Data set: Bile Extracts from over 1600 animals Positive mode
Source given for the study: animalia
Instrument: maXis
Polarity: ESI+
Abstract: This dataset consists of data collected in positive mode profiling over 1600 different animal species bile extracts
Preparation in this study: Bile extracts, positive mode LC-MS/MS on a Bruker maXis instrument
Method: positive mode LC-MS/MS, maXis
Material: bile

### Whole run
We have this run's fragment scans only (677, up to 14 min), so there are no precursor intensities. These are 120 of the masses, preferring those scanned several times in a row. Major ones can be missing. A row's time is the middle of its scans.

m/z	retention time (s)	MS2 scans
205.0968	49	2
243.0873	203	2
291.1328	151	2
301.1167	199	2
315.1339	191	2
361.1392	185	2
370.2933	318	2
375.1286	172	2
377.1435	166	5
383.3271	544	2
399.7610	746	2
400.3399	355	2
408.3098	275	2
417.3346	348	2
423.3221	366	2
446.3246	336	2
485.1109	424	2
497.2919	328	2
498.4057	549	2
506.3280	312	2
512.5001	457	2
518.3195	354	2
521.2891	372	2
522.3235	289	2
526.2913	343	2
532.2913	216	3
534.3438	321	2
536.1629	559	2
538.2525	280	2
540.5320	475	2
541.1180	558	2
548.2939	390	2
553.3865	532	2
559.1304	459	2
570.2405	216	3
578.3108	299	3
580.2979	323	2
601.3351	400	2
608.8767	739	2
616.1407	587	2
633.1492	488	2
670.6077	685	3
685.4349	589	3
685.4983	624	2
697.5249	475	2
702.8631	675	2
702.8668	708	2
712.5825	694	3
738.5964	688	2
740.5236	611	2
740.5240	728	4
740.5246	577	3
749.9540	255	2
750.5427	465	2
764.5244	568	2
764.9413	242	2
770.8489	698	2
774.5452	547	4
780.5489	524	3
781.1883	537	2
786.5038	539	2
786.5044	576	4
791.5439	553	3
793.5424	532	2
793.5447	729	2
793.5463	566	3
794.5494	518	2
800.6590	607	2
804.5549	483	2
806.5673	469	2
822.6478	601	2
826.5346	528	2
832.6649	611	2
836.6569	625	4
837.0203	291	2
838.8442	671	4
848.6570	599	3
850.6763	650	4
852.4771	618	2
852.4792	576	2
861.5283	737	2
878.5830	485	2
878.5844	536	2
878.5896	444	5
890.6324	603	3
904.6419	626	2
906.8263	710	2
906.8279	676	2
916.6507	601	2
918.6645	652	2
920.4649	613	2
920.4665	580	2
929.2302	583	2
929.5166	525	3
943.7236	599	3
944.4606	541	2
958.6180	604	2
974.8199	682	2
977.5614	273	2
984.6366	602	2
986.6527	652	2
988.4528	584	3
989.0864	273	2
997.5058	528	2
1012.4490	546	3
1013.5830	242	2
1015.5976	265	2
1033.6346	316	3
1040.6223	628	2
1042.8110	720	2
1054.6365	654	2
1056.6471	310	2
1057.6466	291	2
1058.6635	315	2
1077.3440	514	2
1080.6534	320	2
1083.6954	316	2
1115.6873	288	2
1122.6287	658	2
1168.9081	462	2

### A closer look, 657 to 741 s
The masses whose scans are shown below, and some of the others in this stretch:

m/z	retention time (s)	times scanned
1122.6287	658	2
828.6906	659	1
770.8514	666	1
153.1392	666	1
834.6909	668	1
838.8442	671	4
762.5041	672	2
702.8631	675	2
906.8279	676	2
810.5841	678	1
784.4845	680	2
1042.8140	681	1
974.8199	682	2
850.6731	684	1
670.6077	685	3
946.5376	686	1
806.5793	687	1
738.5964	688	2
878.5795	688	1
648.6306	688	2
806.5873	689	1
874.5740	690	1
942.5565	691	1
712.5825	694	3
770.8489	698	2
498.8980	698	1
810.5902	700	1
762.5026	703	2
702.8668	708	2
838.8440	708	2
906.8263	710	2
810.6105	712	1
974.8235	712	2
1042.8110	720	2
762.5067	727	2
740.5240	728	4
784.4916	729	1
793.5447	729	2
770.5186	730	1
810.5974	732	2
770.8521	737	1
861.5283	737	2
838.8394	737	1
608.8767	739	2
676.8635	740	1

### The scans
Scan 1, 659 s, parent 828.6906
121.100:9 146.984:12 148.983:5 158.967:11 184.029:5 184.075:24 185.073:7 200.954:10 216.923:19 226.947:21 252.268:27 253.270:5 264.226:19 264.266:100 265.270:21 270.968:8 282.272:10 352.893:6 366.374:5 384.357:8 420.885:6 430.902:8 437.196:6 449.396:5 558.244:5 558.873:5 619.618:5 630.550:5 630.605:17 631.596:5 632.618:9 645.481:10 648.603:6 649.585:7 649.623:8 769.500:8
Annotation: Likely the lipid HexCer 42:1;O3 (C48H93NO9, [M+H]+). Estimated probability 0.76.
Annotated peaks: 121.100 C9H13+; 184.075 C12H10NO+; 252.268 C17H34N+; 264.266 C18H34N+; 366.374 C24H48NO+; 449.396 C29H53O3+; 619.618 C45H79+; 630.605 C38H80NO5+; 631.596 C42H79O3+; 632.618 C45H78N+; 648.603 C45H78NO+; 649.585 C45H77O2+; 649.623 C46H81O+

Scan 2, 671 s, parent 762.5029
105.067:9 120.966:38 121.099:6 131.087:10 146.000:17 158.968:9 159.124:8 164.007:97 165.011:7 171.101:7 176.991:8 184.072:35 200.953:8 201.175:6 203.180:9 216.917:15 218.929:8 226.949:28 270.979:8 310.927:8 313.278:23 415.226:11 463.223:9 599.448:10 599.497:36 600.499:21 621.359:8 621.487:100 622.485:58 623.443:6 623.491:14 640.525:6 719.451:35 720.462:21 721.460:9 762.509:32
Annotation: Tentative composition C43H73NO8P+. A better scan would help confirm this. Estimated probability 0.75.
Annotated peaks: 131.087 C10H11+; 146.000 C4H5NO3P+; 158.968 CH4O7P+; 171.101 C9H15O3+; 184.072 C5H15NO4P+; 203.180 C15H23+; 463.223 C25H36O6P+; 600.499 C38H66NO4+; 621.359 C34H54O8P+; 621.487 C41H65O4+; 623.443 C36H64O6P+; 720.462 C40H67NO8P+ loss of C3H6; 762.509 C43H73NO8P+ (precursor)

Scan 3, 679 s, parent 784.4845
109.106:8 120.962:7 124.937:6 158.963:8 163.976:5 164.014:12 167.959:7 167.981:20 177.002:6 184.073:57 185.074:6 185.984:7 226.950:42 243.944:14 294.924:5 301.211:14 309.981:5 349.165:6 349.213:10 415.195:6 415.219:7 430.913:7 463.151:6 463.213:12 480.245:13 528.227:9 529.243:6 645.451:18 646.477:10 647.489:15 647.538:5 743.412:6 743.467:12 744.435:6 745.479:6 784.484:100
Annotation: The ion is best explained as C45H71NO8P+.
Annotated peaks: 184.073 C5H15NO4P+; 463.151 C23H28O8P+; 480.245 C25H39NO6P+; 647.538 C44H71O3+; 743.467 C43H68O8P+ loss of C2H3N; 745.479 C43H70O8P+ loss of C2HN; 784.484 C45H71NO8P+ (precursor)

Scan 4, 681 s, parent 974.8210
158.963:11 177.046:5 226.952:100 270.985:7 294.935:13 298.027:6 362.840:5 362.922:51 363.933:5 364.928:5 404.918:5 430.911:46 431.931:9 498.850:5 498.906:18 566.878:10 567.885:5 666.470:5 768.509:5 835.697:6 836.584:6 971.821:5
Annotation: Tentative composition C63H108NO6+. A better scan would help confirm this. Some main peaks are unassigned, so the spectrum may be mixed.

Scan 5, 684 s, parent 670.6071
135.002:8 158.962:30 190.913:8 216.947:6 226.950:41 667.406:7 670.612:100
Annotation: Ion formula C42H81NNaO3+; adduct and structure open. This ion alone may not settle the call.

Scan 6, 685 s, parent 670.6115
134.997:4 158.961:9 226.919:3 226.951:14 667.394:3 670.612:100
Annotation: Likely inorganic or metal-containing ion. A better scan would help confirm this. Estimated probability 0.72.

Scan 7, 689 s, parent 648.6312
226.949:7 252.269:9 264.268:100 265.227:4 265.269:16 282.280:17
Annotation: A weak lead: Cer 42:2;O2, C42H81NO3, [M+H]+. Estimated probability 0.60.
Annotated peaks: 252.269 C17H34N+; 264.268 C18H34N+; 282.280 C18H36NO+

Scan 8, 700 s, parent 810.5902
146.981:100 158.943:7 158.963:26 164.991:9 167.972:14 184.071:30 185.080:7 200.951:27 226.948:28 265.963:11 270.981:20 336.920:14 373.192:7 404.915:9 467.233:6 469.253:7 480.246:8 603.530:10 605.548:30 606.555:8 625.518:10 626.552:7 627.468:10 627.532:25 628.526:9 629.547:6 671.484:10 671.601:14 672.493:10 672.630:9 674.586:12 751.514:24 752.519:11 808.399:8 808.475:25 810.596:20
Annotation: Tentative composition C46H85NO8P+.

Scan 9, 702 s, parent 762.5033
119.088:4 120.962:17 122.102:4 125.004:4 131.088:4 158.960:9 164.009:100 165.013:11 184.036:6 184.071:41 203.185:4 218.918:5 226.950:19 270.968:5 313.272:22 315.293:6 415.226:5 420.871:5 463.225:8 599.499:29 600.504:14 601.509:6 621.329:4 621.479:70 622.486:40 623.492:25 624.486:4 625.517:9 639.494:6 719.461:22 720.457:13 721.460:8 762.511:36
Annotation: Tentative composition C41H74NNaO8P+. A better scan would help confirm this. Estimated probability 0.74.
Annotated peaks: 313.272 C19H37O3+; 625.517 C39H70NaO4+; 719.461 C39H69NaO8P+ loss of C2H5N; 720.457 C38H68NNaO8P+ loss of C3H6; 762.511 C41H74NNaO8P+ (precursor)

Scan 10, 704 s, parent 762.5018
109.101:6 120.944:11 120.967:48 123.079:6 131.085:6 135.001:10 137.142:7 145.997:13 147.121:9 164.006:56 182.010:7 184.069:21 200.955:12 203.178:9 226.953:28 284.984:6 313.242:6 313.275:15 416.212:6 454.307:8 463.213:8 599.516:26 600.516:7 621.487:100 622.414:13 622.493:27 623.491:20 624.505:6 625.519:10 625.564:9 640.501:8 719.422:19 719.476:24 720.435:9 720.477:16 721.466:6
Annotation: Tentative composition C41H74NNaO8P+. Estimated probability 0.76. Likely class: Glycerophospholipids.
Annotated peaks: 109.101 C8H13+; 120.967 C2H2O4P+; 131.085 C10H11+; 145.997 C2H6NNaO3P+; 200.955 C4H3NaO6P+; 313.275 C19H37O3+; 599.516 C36H72O4P+; 625.519 C39H70NaO4+

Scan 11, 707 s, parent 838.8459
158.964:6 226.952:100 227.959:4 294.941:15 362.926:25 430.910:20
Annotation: Reads as salt cluster ion (C12H8O20F6Na11+). Estimated probability 0.89.

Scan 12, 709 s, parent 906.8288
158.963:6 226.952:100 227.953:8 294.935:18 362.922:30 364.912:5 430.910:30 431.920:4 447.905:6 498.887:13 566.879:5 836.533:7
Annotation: Likely salt cluster ion. A better scan would help confirm this. Estimated probability 0.88.

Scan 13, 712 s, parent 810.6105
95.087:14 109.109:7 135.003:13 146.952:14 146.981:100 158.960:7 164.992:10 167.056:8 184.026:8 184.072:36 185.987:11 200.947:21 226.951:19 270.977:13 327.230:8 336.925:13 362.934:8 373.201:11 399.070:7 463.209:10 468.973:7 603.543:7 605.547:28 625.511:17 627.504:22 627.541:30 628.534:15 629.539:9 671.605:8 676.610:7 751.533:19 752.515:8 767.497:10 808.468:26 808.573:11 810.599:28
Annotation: Neutral losses: C3H9N to 751.533. Low-mass fragments fit 95.087 C7H11+. Formula: undetermined. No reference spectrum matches.

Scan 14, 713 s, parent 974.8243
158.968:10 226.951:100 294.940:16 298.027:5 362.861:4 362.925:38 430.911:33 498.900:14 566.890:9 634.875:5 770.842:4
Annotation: Tentative composition C63H108NO6+. A better scan would help confirm this. Some main peaks are unassigned, so the spectrum may be mixed.

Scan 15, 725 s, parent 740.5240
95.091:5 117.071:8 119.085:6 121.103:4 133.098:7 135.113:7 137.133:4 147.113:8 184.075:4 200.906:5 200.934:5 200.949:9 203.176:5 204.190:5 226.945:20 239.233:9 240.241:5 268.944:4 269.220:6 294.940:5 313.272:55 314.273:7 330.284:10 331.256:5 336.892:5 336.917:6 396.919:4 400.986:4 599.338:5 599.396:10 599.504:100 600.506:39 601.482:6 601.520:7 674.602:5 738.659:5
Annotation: Fragments are those of a phosphatidylethanolamine. Mass fits PE 36:4, C41H74NO8P, as [M+H]+. Sum composition; the individual chains are not resolved.
Annotated peaks: 117.071 C9H9+; 119.085 C9H11+; 121.103 C9H13+; 137.133 C10H17+; 313.272 C19H37O3+; 599.504 C39H67O4+; 601.482 C38H65O5+; 601.520 C39H69O4+

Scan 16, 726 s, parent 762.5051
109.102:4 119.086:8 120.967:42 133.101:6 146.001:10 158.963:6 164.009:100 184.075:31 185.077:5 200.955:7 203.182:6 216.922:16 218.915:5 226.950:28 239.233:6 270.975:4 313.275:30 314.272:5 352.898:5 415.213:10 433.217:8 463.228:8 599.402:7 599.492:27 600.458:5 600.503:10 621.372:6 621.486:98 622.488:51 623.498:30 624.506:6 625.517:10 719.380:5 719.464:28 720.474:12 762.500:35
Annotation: Tentative composition C41H74NNaO8P+. Estimated probability 0.70. Likely class: Glycerophospholipids. A better scan would help confirm this.
Annotated peaks: 109.102 C8H13+; 119.086 C9H11+; 120.967 C2H2O4P+; 133.101 C10H13+; 146.001 C4H5NO3P+; 200.955 C4H3NaO6P+; 313.275 C19H37O3+; 625.517 C39H70NaO4+; 719.464 C39H69NaO8P+ loss of C2H5N; 762.500 C41H74NNaO8P+ (precursor)

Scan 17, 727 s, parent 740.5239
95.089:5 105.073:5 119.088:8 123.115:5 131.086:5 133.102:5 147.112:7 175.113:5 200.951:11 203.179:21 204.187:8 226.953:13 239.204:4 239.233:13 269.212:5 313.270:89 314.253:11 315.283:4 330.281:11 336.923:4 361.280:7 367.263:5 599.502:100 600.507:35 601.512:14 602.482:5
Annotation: Fragments are those of a phosphatidylethanolamine. Mass fits PE 36:4, C41H74NO8P, as [M+H]+. Only the total of carbons and double bonds is known.
Annotated peaks: 123.115 C9H15+; 131.086 C10H11+; 133.102 C10H13+; 175.113 C12H15O+; 203.179 C15H23+; 269.212 C16H29O3+; 330.281 C22H36NO+; 599.502 C39H67O4+

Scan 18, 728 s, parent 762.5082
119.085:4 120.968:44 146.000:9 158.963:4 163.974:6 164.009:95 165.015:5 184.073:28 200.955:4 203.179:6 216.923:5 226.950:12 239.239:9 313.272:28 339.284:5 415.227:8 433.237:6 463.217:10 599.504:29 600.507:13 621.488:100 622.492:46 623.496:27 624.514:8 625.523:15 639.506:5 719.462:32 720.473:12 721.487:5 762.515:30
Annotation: Ion formula C41H74NNaO8P+; adduct and structure open. Estimated probability 0.95. Likely class: Glycerophospholipids.
Annotated peaks: 120.968 C2H2O4P+; 146.000 C4H5NO3P+; 163.974 C3H3NO5P+; 200.955 C4H3NaO6P+; 239.239 C16H31O+; 313.272 C19H37O3+; 719.462 C39H69NaO8P+ loss of C2H5N; 721.487 C41H70O8P+

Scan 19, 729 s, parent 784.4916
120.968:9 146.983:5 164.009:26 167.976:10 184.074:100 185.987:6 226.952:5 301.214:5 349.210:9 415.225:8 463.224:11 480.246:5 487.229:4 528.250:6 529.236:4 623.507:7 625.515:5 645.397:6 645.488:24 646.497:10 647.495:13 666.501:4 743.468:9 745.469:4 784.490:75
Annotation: Tentative composition C43H72NNaO8P+. Estimated probability 0.58.
Annotated peaks: 120.968 C2H2O4P+; 528.250 C27H40NNaO6P+; 529.236 C27H39NaO7P+; 784.490 C43H72NNaO8P+ (precursor)

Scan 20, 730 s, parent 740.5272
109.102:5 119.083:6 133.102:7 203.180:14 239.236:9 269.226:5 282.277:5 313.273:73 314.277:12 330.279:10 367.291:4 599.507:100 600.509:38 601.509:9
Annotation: Likely formula C41H74NO8P ([M+H]+, ion C41H75NO8P+). Estimated probability 0.97. Likely class: Glycerophospholipids.
Annotated peaks: 109.102 C8H13+; 133.102 C10H13+; 203.180 C15H23+; 239.236 C16H31O+; 269.226 C20H29+; 282.277 C18H36NO+; 313.273 C19H37O3+; 330.279 C22H36NO+; 599.507 C39H67O4+

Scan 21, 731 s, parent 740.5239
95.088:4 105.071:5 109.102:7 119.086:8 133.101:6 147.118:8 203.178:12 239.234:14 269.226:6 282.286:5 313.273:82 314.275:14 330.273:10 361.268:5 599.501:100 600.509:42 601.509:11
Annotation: Level 3: PE 36:4 | C41H74NO8P | [M+H]+. Only the total of carbons and double bonds is known.
Annotated peaks: 105.071 C8H9+; 109.102 C8H13+; 119.086 C9H11+; 133.101 C10H13+; 147.118 C11H15+; 203.178 C15H23+; 239.234 C16H31O+; 269.226 C20H29+; 313.273 C19H37O3+; 599.501 C39H67O4+; 600.509 C35H71NO4P+

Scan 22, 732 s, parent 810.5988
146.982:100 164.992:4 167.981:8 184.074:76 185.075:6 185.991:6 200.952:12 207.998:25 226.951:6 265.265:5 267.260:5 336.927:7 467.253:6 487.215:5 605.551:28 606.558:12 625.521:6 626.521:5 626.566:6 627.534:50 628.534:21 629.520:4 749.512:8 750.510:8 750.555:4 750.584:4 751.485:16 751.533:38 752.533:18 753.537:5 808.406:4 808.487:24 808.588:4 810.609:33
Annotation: Ion formula C44H86NNaO8P+; adduct and structure open. Estimated probability 0.95. Likely class: Glycerophospholipids.
Annotated peaks: 146.982 C2H5NaO4P+; 164.992 C2H7NaO5P+; 167.981 C4H4NNaO3P+; 185.991 C4H6NNaO4P+; 467.253 C23H41NaO6P+

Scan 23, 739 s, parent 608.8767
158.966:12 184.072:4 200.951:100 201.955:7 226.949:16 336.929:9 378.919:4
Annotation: Likely inorganic or metal-containing ion. Estimated probability 0.80.

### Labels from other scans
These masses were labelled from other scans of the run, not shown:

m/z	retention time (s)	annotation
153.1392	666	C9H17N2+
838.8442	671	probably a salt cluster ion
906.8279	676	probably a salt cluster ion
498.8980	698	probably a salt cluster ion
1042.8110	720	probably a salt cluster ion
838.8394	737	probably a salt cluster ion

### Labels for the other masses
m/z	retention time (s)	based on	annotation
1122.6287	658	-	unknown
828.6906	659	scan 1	likely HexCer 42:1;O3, C48H93NO9 [M+H]+
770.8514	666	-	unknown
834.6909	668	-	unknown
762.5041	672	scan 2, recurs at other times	tentatively C43H73NO8P+ (perhaps background, or a peak's tail)
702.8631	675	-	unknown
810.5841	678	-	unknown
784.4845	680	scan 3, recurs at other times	C45H71NO8P+ (perhaps background, or a peak's tail)
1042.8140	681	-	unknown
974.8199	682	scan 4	tentatively C63H108NO6+ (the spectrum may be mixed)
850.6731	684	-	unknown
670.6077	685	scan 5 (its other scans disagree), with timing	probably [M+Na]+ of the molecule that gives 648.6306 (tentatively Cer 42:2;O2)
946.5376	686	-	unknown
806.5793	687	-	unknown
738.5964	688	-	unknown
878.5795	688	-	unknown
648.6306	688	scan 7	tentatively Cer 42:2;O2, C42H81NO3 [M+H]+
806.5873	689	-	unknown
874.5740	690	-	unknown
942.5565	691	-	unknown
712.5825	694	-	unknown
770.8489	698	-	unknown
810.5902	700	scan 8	tentatively C46H85NO8P+
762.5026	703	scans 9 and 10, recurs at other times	tentatively C41H74NNaO8P+ (perhaps background, or a peak's tail)
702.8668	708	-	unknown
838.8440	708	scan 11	probably a salt cluster ion
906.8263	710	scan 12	probably a salt cluster ion
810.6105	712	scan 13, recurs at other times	unknown (perhaps background, or a peak's tail)
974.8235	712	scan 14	tentatively C63H108NO6+ (the spectrum may be mixed)
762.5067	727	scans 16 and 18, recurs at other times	tentatively C41H74NNaO8P+ (perhaps background, or a peak's tail)
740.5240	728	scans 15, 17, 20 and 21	PE 36:4, C41H74NO8P [M+H]+
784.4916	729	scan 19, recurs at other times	tentatively C43H72NNaO8P+ (perhaps background, or a peak's tail)
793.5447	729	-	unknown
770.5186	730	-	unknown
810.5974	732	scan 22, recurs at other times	C44H86NNaO8P+ (perhaps background, or a peak's tail)
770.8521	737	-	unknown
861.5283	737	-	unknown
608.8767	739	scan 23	probably an inorganic or metal-containing ion
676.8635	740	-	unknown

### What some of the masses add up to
- At 688 s, 2 masses probably come from one molecule, tentatively Cer 42:2;O2 (C42H81NO3): 648.6306 [M+H]+ and 670.6077 [M+Na]+.